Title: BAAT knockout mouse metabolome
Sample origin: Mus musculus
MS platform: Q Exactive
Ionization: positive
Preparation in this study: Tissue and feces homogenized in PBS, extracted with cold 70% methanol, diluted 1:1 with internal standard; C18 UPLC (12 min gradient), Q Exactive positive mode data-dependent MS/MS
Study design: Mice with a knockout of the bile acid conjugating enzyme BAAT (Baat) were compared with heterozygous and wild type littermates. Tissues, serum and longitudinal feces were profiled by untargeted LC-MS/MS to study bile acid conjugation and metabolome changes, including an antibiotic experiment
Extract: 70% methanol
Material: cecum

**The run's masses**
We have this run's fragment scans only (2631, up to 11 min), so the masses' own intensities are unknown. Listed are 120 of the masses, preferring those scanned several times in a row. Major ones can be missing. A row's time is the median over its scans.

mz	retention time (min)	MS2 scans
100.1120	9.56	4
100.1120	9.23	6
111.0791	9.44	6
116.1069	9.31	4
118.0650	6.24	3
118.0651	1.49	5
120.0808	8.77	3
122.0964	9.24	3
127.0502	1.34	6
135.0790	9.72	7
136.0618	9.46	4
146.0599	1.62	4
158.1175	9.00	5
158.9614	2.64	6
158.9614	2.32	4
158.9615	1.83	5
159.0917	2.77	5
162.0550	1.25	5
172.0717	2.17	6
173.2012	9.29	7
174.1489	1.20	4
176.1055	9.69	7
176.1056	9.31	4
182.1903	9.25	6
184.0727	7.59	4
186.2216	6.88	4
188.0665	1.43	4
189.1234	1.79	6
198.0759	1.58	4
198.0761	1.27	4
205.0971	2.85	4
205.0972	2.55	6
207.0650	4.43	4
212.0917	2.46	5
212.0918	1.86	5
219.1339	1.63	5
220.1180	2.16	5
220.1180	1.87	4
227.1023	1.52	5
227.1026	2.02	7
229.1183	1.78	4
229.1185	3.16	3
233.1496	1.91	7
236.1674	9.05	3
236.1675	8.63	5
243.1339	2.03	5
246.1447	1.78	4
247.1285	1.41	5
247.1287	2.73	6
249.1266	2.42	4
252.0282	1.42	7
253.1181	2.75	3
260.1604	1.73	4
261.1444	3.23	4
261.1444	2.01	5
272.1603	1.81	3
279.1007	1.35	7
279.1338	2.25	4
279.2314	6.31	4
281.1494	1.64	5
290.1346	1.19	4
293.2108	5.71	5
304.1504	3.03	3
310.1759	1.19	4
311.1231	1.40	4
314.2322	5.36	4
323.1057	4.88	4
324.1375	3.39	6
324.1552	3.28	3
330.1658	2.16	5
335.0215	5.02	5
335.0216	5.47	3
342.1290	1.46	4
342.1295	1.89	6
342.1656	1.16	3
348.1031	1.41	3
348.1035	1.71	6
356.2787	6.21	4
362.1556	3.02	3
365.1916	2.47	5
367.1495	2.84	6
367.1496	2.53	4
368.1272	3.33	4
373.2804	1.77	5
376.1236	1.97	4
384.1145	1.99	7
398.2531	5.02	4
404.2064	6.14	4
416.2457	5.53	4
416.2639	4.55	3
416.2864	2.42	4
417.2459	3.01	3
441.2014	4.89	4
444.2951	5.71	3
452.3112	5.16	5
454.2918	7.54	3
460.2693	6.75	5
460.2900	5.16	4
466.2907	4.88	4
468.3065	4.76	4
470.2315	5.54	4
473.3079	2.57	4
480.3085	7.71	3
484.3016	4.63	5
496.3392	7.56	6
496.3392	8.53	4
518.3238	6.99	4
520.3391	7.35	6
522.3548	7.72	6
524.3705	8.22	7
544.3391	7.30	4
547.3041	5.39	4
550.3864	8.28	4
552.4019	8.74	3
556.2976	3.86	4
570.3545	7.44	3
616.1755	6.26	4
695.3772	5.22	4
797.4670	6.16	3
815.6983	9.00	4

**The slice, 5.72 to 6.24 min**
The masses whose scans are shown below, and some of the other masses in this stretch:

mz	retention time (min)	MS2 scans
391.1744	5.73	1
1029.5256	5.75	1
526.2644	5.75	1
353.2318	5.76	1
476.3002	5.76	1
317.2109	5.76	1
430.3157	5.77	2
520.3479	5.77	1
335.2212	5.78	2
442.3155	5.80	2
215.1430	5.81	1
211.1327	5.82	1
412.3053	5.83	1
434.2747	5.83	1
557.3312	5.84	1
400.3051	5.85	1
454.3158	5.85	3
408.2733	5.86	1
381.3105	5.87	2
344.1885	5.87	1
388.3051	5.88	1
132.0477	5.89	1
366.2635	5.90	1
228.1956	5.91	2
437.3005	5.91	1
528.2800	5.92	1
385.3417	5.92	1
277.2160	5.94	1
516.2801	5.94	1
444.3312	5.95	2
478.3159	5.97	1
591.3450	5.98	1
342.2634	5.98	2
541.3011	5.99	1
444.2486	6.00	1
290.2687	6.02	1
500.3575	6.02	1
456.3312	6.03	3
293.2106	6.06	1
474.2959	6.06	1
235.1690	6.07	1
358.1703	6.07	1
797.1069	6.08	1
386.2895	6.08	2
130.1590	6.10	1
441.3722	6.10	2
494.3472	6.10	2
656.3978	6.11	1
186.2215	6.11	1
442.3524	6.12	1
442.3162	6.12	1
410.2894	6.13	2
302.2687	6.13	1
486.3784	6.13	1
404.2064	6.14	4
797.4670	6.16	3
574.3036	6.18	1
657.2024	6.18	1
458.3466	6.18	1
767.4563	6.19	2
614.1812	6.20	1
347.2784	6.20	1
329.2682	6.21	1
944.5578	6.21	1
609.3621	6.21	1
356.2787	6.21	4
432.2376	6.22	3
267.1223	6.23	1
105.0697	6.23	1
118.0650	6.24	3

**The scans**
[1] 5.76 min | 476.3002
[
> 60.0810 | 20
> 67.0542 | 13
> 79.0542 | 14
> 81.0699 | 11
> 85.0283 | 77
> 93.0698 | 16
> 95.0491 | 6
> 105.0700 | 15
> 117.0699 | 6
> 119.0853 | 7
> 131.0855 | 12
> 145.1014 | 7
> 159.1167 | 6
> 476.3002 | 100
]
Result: Tentatively the lipid CAR 20:6;O2 (C27H41NO6, [M+H]+).
Annotated peaks:
- 60.0810 C3H10N+
- 67.0542 C5H7+
- 79.0542 C6H7+
- 81.0699 C6H9+
- 85.0283 C4H5O2+
- 93.0698 C7H9+
- 95.0491 C6H7O+
- 105.0700 C8H9+
- 117.0699 C9H9+
- 119.0853 C9H11+
- 131.0855 C10H11+
- 145.1014 C11H13+
- 159.1167 C12H15+
- 476.3002 precursor

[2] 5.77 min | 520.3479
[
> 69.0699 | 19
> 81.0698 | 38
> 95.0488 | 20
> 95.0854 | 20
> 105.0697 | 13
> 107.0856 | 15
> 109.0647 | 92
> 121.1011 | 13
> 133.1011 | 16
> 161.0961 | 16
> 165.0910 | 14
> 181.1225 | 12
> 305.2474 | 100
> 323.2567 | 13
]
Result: Small ions: 165.0910 C10H13O2+, 133.1011 C10H13+, 121.1011 C9H13+, 109.0647 C7H9O+, 107.0856 C8H11+, 105.0697 C8H9+, 95.0854 C7H11+, 95.0488 C6H7O+, 81.0698 C6H9+, 69.0699 C5H9+.

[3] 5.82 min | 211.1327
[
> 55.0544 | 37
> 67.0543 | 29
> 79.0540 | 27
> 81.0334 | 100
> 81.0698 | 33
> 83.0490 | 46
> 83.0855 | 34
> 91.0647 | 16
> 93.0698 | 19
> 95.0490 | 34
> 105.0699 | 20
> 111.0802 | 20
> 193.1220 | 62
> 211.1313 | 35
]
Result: The ion is C12H19O3+.
Annotated peaks:
- 55.0544 C4H7+
- 67.0543 C5H7+
- 79.0540 C6H7+
- 81.0334 C5H5O+
- 81.0698 C6H9+
- 83.0490 C5H7O+
- 83.0855 C6H11+
- 93.0698 C7H9+
- 95.0490 C6H7O+
- 105.0699 C8H9+
- 111.0802 C7H11O+
- 193.1220 C12H17O2+ (loss of H2O)
- 211.1313 precursor

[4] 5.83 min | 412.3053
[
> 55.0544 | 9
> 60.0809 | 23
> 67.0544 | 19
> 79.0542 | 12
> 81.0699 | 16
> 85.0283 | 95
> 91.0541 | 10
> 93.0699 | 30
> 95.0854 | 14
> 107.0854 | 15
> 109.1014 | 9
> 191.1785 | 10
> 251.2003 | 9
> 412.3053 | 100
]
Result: Level 3: CAR 16:2;O | C23H41NO5 | [M+H]+.
Annotated peaks:
- 55.0544 C4H7+
- 60.0809 C3H10N+
- 67.0544 C5H7+
- 79.0542 C6H7+
- 81.0699 C6H9+
- 85.0283 C4H5O2+
- 91.0541 C7H7+
- 93.0699 C7H9+
- 95.0854 C7H11+
- 107.0854 C8H11+
- 109.1014 C8H13+
- 191.1785 C14H23+
- 251.2003 C16H27O2+
- 412.3053 precursor

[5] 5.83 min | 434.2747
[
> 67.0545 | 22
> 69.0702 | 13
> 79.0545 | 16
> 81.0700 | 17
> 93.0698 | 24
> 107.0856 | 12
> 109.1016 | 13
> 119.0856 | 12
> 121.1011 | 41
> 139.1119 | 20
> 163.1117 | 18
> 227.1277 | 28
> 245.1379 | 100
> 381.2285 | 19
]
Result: C21H40NO8+; most likely C21H36O8 as [M+NH4]+. No structure assigned.
Annotated peaks:
- 67.0545 C5H7+
- 69.0702 C5H9+
- 79.0545 C6H7+
- 81.0700 C6H9+
- 93.0698 C7H9+
- 107.0856 C8H11+
- 109.1016 C8H13+
- 119.0856 C9H11+
- 121.1011 C9H13+
- 139.1119 C9H15O+
- 163.1117 C11H15O+
- 227.1277 C12H19O4+
- 245.1379 C12H21O5+

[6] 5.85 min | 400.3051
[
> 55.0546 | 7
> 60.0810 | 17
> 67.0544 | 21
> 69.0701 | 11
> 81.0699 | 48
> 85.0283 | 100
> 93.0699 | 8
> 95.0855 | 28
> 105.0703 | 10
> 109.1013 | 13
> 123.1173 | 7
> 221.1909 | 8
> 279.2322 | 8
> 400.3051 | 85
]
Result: [M+H]+ of CAR 15:1;O, C22H41NO5 (rule-based lipid annotation). Only the carbons, unsaturation and extra oxygens of the chain are known.
Annotated peaks:
- 55.0546 C4H7+
- 60.0810 C3H10N+
- 67.0544 C5H7+
- 69.0701 C5H9+
- 81.0699 C6H9+
- 85.0283 C4H5O2+
- 93.0699 C7H9+
- 95.0855 C7H11+
- 105.0703 C8H9+
- 109.1013 C8H13+
- 123.1173 C9H15+
- 279.2322 C18H31O2+
- 400.3051 precursor

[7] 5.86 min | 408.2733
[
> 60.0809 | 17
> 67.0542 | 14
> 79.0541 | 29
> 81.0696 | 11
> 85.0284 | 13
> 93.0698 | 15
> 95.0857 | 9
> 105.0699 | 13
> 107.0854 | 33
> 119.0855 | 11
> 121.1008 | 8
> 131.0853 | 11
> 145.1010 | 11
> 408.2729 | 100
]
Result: Level 3: CAR 16:4;O | C23H37NO5 | [M+H]+.
Annotated peaks:
- 60.0809 C3H10N+
- 67.0542 C5H7+
- 79.0541 C6H7+
- 81.0696 C6H9+
- 85.0284 C4H5O2+
- 93.0698 C7H9+
- 95.0857 C7H11+
- 105.0699 C8H9+
- 107.0854 C8H11+
- 119.0855 C9H11+
- 121.1008 C9H13+
- 131.0853 C10H11+
- 145.1010 C11H13+
- 408.2729 precursor

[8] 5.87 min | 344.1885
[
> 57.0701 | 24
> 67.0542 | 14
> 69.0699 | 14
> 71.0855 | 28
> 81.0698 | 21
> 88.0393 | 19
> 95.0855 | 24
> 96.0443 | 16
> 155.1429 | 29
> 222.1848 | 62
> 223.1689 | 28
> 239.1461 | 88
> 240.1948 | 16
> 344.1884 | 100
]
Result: C17H30NO4S+; most likely C17H29NO4S as [M+H]+. No structure assigned. Likely class: Carboxylic acids and derivatives.
Annotated peaks:
- 57.0701 C4H9+
- 67.0542 C5H7+
- 69.0699 C5H9+
- 71.0855 C5H11+
- 81.0698 C6H9+
- 88.0393 C3H6NO2+
- 95.0855 C7H11+
- 96.0443 C5H6NO+
- 155.1429 C10H19O+
- 222.1848 C14H24NO+
- 223.1689 C14H23O2+
- 239.1461 C14H23OS+
- 240.1948 C14H26NO2+
- 344.1884 precursor

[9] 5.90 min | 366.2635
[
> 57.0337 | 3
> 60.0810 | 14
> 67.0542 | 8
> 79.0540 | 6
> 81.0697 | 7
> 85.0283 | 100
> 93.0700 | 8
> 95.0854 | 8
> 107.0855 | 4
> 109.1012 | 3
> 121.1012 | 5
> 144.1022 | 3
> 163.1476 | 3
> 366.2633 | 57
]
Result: The ion is C21H36NO4+.
Annotated peaks:
- 60.0810 C3H10N+
- 67.0542 C5H7+
- 79.0540 C6H7+
- 81.0697 C6H9+
- 85.0283 C4H5O2+
- 93.0700 C7H9+
- 95.0854 C7H11+
- 121.1012 C9H13+
- 366.2633 precursor

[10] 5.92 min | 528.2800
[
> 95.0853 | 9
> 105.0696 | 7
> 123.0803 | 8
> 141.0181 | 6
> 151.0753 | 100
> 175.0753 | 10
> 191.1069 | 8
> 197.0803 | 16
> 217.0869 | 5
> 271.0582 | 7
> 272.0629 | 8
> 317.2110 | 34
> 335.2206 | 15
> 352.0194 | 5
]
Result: C26H42NO10+; most likely C26H38O10 as [M+NH4]+. No structure assigned.
Annotated peaks:
- 95.0853 C7H11+
- 105.0696 C8H9+
- 123.0803 C8H11O+
- 141.0181 C6H5O4+
- 151.0753 C9H11O2+
- 175.0753 C11H11O2+
- 191.1069 C12H15O2+
- 197.0803 C10H13O4+
- 317.2110 C20H29O3+
- 335.2206 C20H31O4+

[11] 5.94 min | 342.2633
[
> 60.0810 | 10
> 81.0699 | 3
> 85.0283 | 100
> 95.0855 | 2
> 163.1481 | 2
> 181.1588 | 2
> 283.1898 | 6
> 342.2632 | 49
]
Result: Lipid: CAR 12:1 (C19H35NO4, [M+H]+).
Annotated peaks:
- 60.0810 C3H10N+
- 85.0283 C4H5O2+
- 283.1898 C16H27O4+ (loss of C3H9N)
- 342.2632 precursor

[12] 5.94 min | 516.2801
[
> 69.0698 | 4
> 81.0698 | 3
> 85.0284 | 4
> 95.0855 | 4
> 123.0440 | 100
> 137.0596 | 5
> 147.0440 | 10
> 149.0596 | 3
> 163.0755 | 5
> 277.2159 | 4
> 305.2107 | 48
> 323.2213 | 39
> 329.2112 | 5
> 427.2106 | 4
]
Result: C25H42NO10+; most likely C25H38O10 as [M+NH4]+. No structure assigned.
Annotated peaks:
- 85.0284 C4H5O2+
- 95.0855 C7H11+
- 123.0440 C7H7O2+
- 137.0596 C8H9O2+
- 147.0440 C9H7O2+
- 163.0755 C10H11O2+
- 305.2107 C19H29O3+
- 323.2213 C19H31O4+
- 427.2106 C25H31O6+

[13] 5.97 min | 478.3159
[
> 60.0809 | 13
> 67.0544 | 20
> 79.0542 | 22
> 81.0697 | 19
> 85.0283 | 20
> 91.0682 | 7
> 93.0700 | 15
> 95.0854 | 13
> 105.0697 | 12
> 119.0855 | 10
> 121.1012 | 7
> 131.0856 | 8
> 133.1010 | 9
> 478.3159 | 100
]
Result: Tentatively the lipid CAR 20:5;O2 (C27H43NO6, [M+H]+).
Annotated peaks:
- 60.0809 C3H10N+
- 67.0544 C5H7+
- 79.0542 C6H7+
- 81.0697 C6H9+
- 85.0283 C4H5O2+
- 93.0700 C7H9+
- 95.0854 C7H11+
- 105.0697 C8H9+
- 119.0855 C9H11+
- 121.1012 C9H13+
- 131.0856 C10H11+
- 133.1010 C10H13+
- 478.3159 precursor

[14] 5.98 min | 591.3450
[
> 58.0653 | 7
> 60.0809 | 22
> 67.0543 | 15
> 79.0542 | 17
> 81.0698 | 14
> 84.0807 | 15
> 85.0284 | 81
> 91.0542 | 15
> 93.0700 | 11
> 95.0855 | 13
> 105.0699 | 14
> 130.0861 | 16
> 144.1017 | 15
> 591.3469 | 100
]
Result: Small ions: 144.1017 C7H14NO2+, 130.0861 C6H12NO2+, 105.0699 C8H9+, 95.0855 C7H11+, 93.0700 C7H9+, 91.0542 C7H7+, 85.0284 C4H5O2+, 84.0807 C5H10N+, 81.0698 C6H9+, 79.0542 C6H7+, 67.0543 C5H7+, 60.0809 C3H10N+, 58.0653 C3H8N+. Tentative formulas, best first: C32H51N2O6S+, score 0.16.

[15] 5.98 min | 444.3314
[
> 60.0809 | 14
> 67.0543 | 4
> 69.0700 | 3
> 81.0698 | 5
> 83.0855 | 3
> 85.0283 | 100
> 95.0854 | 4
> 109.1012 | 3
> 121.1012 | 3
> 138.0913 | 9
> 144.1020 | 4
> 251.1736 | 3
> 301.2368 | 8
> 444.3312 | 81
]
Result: Lipid: CAR 17:1;O2 (C24H45NO6, [M+H]+).
Annotated peaks:
- 60.0809 C3H10N+
- 81.0698 C6H9+
- 85.0283 C4H5O2+
- 138.0913 C8H12NO+
- 301.2368 C17H33O4+
- 444.3312 precursor

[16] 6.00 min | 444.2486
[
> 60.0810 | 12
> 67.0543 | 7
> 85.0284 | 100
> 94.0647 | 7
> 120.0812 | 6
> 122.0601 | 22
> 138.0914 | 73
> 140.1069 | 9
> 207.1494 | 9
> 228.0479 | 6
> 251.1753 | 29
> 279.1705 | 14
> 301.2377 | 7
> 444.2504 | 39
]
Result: Tentative formulas, best first: C24H34N3O5+, score 0.58. If right, neutral C24H33N3O5, [M+H]+. If C24H34N3O5+: fragment formulas: 279.1705 C15H23N2O3+, 251.1753 C14H23N2O2+, 207.1494 C12H19N2O+, 140.1069 C8H14NO+, 138.0914 C8H12NO+, 122.0601 C7H8NO+, 120.0812 C8H10N+, 94.0647 C6H8N+, 85.0284 C4H5O2+, 67.0543 C5H7+, 60.0810 C3H10N+.

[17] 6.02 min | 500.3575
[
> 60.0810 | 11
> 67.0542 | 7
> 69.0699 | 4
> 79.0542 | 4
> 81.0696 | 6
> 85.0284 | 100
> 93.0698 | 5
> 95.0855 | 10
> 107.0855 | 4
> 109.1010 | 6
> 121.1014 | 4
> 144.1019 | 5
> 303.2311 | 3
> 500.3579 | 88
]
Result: Tentatively the lipid CAR 20:2;O3 (C27H49NO7, [M+H]+).
Annotated peaks:
- 60.0810 C3H10N+
- 67.0542 C5H7+
- 79.0542 C6H7+
- 81.0696 C6H9+
- 85.0284 C4H5O2+
- 93.0698 C7H9+
- 95.0855 C7H11+
- 107.0855 C8H11+
- 109.1010 C8H13+
- 144.1019 C7H14NO2+
- 500.3579 precursor

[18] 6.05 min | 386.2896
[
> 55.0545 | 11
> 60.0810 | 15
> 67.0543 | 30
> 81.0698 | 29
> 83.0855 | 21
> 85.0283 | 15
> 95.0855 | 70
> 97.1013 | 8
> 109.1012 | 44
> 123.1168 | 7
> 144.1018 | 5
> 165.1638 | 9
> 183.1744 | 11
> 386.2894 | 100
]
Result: The ion is C21H40NO5+.
Annotated peaks:
- 55.0545 C4H7+
- 60.0810 C3H10N+
- 67.0543 C5H7+
- 81.0698 C6H9+
- 83.0855 C6H11+
- 85.0283 C4H5O2+
- 95.0855 C7H11+
- 97.1013 C7H13+
- 109.1012 C8H13+
- 123.1168 C9H15+
- 144.1018 C7H14NO2+
- 165.1638 C12H21+
- 183.1744 C12H23O+
- 386.2894 precursor

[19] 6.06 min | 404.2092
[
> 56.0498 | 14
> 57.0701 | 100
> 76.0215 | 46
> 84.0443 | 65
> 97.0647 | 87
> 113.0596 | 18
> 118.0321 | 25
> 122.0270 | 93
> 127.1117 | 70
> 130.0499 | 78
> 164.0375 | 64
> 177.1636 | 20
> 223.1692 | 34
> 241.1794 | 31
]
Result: C19H34NO6S+; most likely C19H33NO6S as [M+H]+. No structure assigned.
Annotated peaks:
- 56.0498 C3H6N+
- 57.0701 C4H9+
- 76.0215 C2H6NS+
- 84.0443 C4H6NO+
- 97.0647 C6H9O+
- 113.0596 C6H9O2+
- 118.0321 C4H8NOS+
- 122.0270 C3H8NO2S+
- 127.1117 C8H15O+
- 130.0499 C5H8NO3+
- 164.0375 C5H10NO3S+
- 177.1636 C13H21+
- 223.1692 C14H23O2+
- 241.1794 C14H25O3+

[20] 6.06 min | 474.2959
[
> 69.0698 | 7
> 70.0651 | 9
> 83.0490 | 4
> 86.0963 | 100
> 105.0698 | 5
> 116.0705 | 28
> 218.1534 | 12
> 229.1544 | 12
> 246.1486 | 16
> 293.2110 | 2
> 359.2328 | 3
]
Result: C26H40N3O5+; most likely C26H39N3O5 as [M+H]+. No structure assigned. Likely class: Carboxylic acids and derivatives.
Annotated peaks:
- 69.0698 C5H9+
- 70.0651 C4H8N+
- 86.0963 C5H12N+
- 105.0698 C8H9+
- 116.0705 C5H10NO2+
- 218.1534 C14H20NO+
- 229.1544 C11H21N2O3+
- 246.1486 C15H20NO2+

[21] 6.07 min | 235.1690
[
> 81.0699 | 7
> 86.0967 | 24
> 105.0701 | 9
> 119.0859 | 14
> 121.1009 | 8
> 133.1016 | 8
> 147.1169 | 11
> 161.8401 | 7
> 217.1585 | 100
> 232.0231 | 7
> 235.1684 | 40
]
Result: The ion is best explained as C15H23O2+.
Annotated peaks:
- 81.0699 C6H9+
- 105.0701 C8H9+
- 119.0859 C9H11+
- 121.1009 C9H13+
- 133.1016 C10H13+
- 147.1169 C11H15+ (loss of C4H8O2)
- 217.1585 C15H21O+ (loss of H2O)
- 235.1684 precursor

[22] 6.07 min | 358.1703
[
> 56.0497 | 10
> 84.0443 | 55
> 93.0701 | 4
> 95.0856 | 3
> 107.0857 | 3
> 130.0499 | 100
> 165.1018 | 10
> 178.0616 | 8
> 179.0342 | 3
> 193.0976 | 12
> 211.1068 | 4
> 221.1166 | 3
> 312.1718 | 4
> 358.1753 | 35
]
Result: Small ions: 165.1018 C9H13N2O+, 130.0499 C5H8NO3+, 84.0443 C4H6NO+, 56.0497 C3H6N+.

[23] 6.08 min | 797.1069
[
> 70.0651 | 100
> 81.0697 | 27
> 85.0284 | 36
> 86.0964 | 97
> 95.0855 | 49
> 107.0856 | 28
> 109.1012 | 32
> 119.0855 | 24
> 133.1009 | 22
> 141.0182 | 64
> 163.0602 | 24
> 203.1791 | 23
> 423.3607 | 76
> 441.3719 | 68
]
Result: Small ions: 163.0602 C6H11O5+, 141.0182 C6H5O4+, 133.1009 C10H13+, 119.0855 C9H11+, 109.1012 C8H13+, 107.0856 C8H11+, 95.0855 C7H11+, 86.0964 C5H12N+, 85.0284 C4H5O2+, 81.0697 C6H9+, 70.0651 C4H8N+.

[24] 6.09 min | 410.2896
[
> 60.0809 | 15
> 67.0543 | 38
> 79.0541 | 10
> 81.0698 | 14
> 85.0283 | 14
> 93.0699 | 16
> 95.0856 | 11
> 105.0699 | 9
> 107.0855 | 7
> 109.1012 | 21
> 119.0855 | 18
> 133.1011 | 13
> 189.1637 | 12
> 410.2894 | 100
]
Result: The ion is C23H40NO5+.
Annotated peaks:
- 60.0809 C3H10N+
- 67.0543 C5H7+
- 79.0541 C6H7+
- 81.0698 C6H9+
- 85.0283 C4H5O2+
- 93.0699 C7H9+
- 95.0856 C7H11+
- 105.0699 C8H9+
- 107.0855 C8H11+
- 109.1012 C8H13+
- 119.0855 C9H11+
- 133.1011 C10H13+
- 189.1637 C14H21+
- 410.2894 precursor

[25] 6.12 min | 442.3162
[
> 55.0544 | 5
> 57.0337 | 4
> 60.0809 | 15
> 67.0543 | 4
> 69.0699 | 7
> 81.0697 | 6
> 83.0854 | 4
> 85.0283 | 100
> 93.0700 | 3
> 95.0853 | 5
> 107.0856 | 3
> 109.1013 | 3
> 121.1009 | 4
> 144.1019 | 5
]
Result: Lipid: CAR 17:2;O2 (C24H43NO6, [M+H]+).
Annotated peaks:
- 55.0544 C4H7+
- 60.0809 C3H10N+
- 67.0543 C5H7+
- 69.0699 C5H9+
- 81.0697 C6H9+
- 85.0283 C4H5O2+
- 95.0853 C7H11+
- 144.1019 C7H14NO2+

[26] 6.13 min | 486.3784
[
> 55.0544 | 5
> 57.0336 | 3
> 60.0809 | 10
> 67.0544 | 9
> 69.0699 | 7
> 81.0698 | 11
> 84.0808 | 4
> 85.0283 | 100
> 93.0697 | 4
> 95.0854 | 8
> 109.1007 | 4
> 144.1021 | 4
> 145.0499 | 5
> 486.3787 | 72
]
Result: CAR 20:1;O2, C27H51NO6, [M+H]+; acylcarnitine by its class-specific fragments.
Annotated peaks:
- 55.0544 C4H7+
- 60.0809 C3H10N+
- 67.0544 C5H7+
- 69.0699 C5H9+
- 81.0698 C6H9+
- 84.0808 C5H10N+
- 85.0283 C4H5O2+
- 93.0697 C7H9+
- 95.0854 C7H11+
- 145.0499 C6H9O4+
- 486.3787 precursor

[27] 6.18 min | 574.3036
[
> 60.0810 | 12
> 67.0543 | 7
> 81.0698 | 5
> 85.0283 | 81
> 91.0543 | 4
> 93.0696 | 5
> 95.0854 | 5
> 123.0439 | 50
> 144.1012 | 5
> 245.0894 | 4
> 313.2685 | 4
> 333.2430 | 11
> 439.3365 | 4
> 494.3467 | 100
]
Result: C28H48NO9S+; most likely C28H47NO9S as [M+H]+. No structure assigned.
Annotated peaks:
- 60.0810 C3H10N+
- 67.0543 C5H7+
- 81.0698 C6H9+
- 85.0283 C4H5O2+
- 91.0543 C7H7+
- 93.0696 C7H9+
- 95.0854 C7H11+
- 123.0439 C7H7O2+
- 144.1012 C7H14NO2+
- 333.2430 C21H33O3+
- 494.3467 C28H48NO6+ (loss of SO3)
Possible structures for C28H47NO9S [M+H]+ (probability):
- C[N+](C)(C)CC(CC(=O)[O-])OC(=O)CCCCCCCCCCCCCCc1cc(O)cc(OS(=O)(=O)O)c1 (in silico): 0.22
- something else: 0.78

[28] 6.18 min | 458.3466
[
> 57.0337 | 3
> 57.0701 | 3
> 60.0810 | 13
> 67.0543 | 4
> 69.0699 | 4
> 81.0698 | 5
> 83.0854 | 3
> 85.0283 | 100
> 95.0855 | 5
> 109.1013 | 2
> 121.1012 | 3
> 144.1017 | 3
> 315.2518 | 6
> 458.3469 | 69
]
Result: Level 3: CAR 18:1;O2 | C25H47NO6 | [M+H]+. The places of the oxygens and of any double bond are not determined.
Annotated peaks:
- 60.0810 C3H10N+
- 81.0698 C6H9+
- 85.0283 C4H5O2+
- 95.0855 C7H11+
- 315.2518 C18H35O4+
- 458.3469 precursor

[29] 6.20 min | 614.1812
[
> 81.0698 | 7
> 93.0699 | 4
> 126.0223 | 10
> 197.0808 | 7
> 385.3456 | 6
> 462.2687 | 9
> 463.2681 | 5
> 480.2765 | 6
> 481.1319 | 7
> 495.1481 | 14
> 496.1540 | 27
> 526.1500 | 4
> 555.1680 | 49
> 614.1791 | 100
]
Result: Small ions: 93.0699 C7H9+, 81.0698 C6H9+.

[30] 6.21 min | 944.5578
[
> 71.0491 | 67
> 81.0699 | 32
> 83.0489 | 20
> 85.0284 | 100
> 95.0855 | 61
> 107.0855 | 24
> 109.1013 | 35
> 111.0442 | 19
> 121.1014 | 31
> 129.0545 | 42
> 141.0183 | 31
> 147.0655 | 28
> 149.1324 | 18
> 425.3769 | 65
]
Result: [M+NH4]+ of C48H78O17; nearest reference CC1OC(OC2C(OC3C(OC4CCC5(C)C(CCC6(C)C5CC=C5C7CC(C)(C)CC(O)C7(C)CCC56C)C4(C)C)OC(C(=O)O)C(O)C3O)OC(CO)C(O)C2O)C(O)C(O)C1O, or a close isomer. (Lipids and lipid-like molecules / Prenol lipids).
Annotated peaks:
- 71.0491 C4H7O+
- 81.0699 C6H9+
- 83.0489 C5H7O+
- 85.0284 C4H5O2+
- 95.0855 C7H11+
- 107.0855 C8H11+
- 109.1013 C8H13+
- 111.0442 C6H7O2+
- 121.1014 C9H13+
- 129.0545 C6H9O3+
- 141.0183 C6H5O4+
- 147.0655 C6H11O4+
- 149.1324 C11H17+
- 425.3769 C30H49O+

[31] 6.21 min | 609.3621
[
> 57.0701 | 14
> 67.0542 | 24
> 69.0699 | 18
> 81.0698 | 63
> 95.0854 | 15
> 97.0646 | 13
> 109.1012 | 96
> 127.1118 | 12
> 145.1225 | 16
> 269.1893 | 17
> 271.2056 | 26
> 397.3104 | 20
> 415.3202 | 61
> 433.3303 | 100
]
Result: The ion is C33H53O10+. Likely class: Steroids and steroid derivatives.
Annotated peaks:
- 57.0701 C4H9+
- 67.0542 C5H7+
- 69.0699 C5H9+
- 81.0698 C6H9+
- 95.0854 C7H11+
- 97.0646 C6H9O+
- 109.1012 C8H13+
- 127.1118 C8H15O+
- 145.1225 C8H17O2+
- 269.1893 C19H25O+
- 271.2056 C19H27O+
- 397.3104 C27H41O2+
- 415.3202 C27H43O3+
- 433.3303 C27H45O4+

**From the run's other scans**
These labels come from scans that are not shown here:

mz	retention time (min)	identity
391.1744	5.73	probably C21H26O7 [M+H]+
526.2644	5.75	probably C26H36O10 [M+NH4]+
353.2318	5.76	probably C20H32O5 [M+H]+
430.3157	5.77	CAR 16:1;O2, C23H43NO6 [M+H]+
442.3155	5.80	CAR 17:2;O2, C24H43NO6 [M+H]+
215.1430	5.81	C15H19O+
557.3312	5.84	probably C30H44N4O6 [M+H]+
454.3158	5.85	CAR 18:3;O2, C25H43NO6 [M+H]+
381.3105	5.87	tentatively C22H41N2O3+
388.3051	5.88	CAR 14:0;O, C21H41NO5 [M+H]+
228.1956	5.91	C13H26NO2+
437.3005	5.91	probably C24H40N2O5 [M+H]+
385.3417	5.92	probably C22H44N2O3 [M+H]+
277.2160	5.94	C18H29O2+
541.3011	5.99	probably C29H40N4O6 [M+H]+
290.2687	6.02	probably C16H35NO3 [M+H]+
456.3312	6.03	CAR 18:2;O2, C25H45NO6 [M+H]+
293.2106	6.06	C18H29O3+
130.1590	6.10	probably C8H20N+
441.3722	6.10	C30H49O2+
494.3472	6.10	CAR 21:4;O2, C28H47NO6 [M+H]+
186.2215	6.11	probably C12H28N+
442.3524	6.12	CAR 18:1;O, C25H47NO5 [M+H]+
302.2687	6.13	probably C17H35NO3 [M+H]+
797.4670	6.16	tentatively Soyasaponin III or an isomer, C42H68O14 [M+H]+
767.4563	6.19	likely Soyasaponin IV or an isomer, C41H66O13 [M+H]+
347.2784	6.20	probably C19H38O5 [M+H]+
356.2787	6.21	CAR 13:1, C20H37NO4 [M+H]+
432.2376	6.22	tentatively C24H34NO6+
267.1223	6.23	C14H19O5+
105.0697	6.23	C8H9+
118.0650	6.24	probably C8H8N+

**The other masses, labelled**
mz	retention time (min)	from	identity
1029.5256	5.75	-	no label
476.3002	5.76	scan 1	tentatively CAR 20:6;O2, C27H41NO6 [M+H]+
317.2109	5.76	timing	probably [M+H-2H2O]+ of the molecule that gives 353.2318 (C20H32O5)
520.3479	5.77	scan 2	no label
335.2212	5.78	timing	probably [M+H-H2O]+ of the molecule that gives 353.2318 (C20H32O5)
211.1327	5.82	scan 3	C12H19O3+
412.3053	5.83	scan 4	CAR 16:2;O, C23H41NO5 [M+H]+
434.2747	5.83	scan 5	probably C21H36O8 [M+NH4]+
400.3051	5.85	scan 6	CAR 15:1;O, C22H41NO5 [M+H]+
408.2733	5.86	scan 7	CAR 16:4;O, C23H37NO5 [M+H]+
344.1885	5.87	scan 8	probably C17H29NO4S [M+H]+
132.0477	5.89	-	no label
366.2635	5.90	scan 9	C21H36NO4+
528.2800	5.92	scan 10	probably C26H38O10 [M+NH4]+
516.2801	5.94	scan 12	probably C25H38O10 [M+NH4]+
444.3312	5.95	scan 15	CAR 17:1;O2, C24H45NO6 [M+H]+
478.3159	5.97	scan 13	tentatively CAR 20:5;O2, C27H43NO6 [M+H]+
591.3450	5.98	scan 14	no label
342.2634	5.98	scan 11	CAR 12:1, C19H35NO4 [M+H]+
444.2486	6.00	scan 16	no label
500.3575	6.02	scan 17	tentatively CAR 20:2;O3, C27H49NO7 [M+H]+
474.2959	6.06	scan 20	probably C26H39N3O5 [M+H]+
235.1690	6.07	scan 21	C15H23O2+
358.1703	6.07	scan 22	no label
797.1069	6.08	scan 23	no label
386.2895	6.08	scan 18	C21H40NO5+
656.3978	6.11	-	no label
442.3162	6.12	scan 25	CAR 17:2;O2, C24H43NO6 [M+H]+
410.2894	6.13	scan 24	C23H40NO5+
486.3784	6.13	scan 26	CAR 20:1;O2, C27H51NO6 [M+H]+
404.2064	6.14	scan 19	probably C19H33NO6S [M+H]+
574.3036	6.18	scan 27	probably C28H47NO9S [M+H]+
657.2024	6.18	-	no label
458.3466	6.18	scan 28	CAR 18:1;O2, C25H47NO6 [M+H]+
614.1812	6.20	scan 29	no label
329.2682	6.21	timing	probably [M+H-H2O]+ of the molecule that gives 347.2784 (C19H38O5)
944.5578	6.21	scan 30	tentatively CC1OC(OC2C(OC3C(OC4CCC5(C)C(CCC6(C)C5CC=C5C7CC(C)(C)CC(O)C7(C)CCC56C)C4(C)C)OC(C(=O)O)C(O)C3O)OC(CO)C(O)C2O)C(O)C(O)C1O or an isomer, C48H78O17 [M+NH4]+
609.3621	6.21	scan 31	C33H53O10+

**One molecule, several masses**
- At 5.76 min, 3 masses probably come from one molecule, C20H32O5: 353.2318 [M+H]+, 335.2212 [M+H-H2O]+ and 317.2109 [M+H-2H2O]+.
- At 6.20 min, 2 masses probably come from one molecule, C19H38O5: 347.2784 [M+H]+ and 329.2682 [M+H-H2O]+.